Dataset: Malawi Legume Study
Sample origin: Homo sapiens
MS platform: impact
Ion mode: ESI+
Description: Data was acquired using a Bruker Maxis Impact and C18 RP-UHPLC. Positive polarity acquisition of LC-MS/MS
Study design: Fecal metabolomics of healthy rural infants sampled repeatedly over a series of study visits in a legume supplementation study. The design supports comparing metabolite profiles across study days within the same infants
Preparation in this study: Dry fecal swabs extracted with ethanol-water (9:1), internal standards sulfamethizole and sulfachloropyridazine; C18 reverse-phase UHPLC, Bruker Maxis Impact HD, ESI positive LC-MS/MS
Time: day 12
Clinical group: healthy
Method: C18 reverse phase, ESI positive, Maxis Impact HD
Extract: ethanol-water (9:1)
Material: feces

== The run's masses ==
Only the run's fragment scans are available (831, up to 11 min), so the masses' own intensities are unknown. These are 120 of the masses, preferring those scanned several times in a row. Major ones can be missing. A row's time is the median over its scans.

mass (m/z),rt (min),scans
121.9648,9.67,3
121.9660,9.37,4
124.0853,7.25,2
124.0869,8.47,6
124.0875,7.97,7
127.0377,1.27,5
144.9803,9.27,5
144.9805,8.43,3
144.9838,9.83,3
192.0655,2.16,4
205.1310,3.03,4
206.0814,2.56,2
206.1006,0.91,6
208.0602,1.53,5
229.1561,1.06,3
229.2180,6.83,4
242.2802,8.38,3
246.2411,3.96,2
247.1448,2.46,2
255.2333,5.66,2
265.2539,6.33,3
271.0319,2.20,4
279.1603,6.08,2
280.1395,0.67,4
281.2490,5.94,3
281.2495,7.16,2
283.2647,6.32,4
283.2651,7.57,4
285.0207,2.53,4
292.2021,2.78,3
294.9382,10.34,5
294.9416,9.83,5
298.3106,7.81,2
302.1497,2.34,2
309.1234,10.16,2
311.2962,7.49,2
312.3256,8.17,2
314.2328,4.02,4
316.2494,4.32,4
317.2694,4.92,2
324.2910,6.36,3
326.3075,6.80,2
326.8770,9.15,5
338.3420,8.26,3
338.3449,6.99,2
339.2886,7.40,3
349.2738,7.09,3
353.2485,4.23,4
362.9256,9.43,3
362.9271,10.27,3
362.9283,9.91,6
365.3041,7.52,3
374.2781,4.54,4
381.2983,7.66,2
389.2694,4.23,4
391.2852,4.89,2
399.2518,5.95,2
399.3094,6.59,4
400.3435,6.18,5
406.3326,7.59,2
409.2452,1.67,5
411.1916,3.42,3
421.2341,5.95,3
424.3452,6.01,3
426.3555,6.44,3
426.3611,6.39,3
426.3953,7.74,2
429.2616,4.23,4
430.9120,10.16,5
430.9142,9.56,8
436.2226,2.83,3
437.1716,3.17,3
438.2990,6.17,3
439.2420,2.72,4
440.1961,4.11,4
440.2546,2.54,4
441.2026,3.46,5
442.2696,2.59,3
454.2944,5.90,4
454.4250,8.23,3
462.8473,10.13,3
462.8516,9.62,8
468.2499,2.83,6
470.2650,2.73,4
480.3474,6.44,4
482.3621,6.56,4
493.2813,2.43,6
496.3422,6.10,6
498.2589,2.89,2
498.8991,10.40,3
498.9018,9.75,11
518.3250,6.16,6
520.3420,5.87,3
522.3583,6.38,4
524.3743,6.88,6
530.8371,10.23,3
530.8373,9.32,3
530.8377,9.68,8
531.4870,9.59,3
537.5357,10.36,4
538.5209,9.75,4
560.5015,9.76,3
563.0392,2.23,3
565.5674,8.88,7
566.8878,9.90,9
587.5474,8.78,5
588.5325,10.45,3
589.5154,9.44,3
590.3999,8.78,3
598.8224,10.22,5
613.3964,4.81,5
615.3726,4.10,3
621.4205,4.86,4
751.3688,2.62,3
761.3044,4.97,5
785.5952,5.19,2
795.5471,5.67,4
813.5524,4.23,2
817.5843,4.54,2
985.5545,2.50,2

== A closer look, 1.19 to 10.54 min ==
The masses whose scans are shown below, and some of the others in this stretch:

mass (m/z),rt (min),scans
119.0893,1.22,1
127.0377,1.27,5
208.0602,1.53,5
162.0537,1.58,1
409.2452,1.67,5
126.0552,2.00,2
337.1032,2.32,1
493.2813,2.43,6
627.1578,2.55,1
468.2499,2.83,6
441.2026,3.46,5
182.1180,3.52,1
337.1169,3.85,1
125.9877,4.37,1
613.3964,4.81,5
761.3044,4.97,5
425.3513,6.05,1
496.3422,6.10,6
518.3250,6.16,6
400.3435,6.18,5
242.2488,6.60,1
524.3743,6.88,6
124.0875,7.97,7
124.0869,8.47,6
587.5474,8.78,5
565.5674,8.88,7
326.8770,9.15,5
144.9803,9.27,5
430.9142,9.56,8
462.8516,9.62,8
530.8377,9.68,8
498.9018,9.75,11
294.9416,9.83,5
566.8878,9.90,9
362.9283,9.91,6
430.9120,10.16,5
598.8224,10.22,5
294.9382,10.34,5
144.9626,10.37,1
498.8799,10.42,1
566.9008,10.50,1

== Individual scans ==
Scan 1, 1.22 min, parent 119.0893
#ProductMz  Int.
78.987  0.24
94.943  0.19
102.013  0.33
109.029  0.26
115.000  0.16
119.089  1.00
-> Tentative composition C6H15S+.

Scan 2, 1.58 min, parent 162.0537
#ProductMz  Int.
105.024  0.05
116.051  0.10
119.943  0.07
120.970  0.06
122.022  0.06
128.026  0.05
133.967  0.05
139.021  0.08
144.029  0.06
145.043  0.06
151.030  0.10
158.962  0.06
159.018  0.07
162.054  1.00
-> Composition C9H8NO2+; not identified further. A better scan would help confirm this.

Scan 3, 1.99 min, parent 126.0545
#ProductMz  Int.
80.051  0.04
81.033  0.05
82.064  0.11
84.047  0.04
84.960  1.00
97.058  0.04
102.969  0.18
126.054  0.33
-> Composition C6H8NO2+; not identified further. Some main peaks are unassigned, so the spectrum may be mixed.

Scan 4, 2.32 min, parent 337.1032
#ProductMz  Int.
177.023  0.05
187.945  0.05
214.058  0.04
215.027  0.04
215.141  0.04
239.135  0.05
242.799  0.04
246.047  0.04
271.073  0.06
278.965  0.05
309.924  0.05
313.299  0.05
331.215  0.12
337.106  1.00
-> Tentative composition C18H18NaO5+. This ion alone may not settle the call.

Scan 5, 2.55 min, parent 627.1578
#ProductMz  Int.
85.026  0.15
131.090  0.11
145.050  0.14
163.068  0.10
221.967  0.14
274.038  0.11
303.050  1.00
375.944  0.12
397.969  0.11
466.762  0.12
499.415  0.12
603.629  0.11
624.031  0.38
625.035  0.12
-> Tentative composition C27H31O17+. Some main peaks are unassigned, so the spectrum may be mixed.

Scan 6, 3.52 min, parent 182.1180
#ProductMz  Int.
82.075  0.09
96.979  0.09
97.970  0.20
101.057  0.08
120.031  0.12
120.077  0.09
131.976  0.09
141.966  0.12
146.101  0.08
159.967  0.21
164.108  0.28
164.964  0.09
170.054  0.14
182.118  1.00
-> C10H16NO2+; most likely C10H15NO2 as [M+H]+. No structure assigned.

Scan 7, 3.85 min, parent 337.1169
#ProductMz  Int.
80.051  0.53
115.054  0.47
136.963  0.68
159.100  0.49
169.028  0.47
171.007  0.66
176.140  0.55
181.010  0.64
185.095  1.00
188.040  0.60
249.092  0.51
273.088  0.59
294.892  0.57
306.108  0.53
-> Composition C17H18N2NaO4+; not identified further. This ion alone may not settle the call.

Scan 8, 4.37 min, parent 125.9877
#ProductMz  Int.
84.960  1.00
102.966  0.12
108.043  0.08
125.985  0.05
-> Likely inorganic or metal-containing ion.

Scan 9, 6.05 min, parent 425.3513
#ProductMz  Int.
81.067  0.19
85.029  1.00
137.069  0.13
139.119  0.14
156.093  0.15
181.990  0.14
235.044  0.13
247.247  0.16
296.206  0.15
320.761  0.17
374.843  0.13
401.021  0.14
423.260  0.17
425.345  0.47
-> Low-mass fragments fit 85.029 C4H5O2+. Formula: undetermined. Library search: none.

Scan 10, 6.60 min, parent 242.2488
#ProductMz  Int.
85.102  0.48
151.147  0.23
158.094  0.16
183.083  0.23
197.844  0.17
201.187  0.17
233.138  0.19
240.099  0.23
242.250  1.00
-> Tentative composition C15H32NO+. A better scan would help confirm this.

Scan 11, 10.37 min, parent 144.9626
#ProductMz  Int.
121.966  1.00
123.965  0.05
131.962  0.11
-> Likely inorganic or metal-containing ion.

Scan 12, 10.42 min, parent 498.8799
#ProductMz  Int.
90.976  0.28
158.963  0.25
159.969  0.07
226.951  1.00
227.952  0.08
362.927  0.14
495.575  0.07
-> Likely inorganic or metal-containing ion.

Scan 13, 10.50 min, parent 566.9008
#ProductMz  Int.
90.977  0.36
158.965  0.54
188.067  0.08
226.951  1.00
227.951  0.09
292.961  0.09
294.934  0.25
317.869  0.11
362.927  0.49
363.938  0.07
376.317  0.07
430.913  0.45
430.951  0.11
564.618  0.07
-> Likely inorganic or metal-containing ion.

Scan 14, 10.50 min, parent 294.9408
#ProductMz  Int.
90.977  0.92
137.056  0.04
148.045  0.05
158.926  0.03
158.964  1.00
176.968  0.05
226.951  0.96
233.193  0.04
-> Likely salt cluster ion.

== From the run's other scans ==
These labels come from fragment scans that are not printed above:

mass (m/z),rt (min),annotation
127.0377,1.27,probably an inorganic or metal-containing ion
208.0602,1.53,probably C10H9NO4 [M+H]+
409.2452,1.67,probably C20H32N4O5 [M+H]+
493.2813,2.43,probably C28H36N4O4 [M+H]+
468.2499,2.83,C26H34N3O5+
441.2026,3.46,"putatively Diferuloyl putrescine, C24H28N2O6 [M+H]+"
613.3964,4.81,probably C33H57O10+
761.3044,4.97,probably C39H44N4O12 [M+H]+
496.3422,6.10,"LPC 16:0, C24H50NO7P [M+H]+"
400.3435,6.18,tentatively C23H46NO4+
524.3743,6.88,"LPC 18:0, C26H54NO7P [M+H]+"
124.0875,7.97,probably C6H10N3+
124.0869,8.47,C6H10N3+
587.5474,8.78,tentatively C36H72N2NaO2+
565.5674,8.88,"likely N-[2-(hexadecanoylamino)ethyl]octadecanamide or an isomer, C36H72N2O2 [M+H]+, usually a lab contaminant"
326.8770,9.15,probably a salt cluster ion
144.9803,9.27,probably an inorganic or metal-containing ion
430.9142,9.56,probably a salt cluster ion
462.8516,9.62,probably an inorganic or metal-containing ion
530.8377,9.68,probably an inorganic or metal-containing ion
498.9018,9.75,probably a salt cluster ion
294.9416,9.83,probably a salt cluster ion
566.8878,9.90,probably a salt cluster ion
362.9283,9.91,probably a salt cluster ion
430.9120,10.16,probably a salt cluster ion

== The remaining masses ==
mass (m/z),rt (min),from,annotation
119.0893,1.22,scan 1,tentatively C6H15S+
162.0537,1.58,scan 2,probably C9H8NO2+
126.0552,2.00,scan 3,probably C6H8NO2+ (the spectrum may be mixed)
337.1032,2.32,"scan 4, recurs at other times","tentatively C18H18NaO5+ (perhaps background, or a peak's tail)"
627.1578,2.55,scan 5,tentatively C27H31O17+ (the spectrum may be mixed)
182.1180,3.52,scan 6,probably C10H15NO2 [M+H]+
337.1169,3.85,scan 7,probably C17H18N2NaO4+
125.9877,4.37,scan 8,probably an inorganic or metal-containing ion
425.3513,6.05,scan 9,unassigned
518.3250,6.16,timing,probably [M+Na]+ of the molecule that gives 496.3422 (LPC 16:0)
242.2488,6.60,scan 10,tentatively C15H32NO+
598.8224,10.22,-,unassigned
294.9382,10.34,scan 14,probably a salt cluster ion
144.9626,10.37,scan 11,probably an inorganic or metal-containing ion
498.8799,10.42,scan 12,probably an inorganic or metal-containing ion
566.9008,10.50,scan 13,probably an inorganic or metal-containing ion

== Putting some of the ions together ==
- At 6.10 min, 2 masses probably come from one molecule, LPC 16:0 (C24H50NO7P): 496.3422 [M+H]+ and 518.3250 [M+Na]+.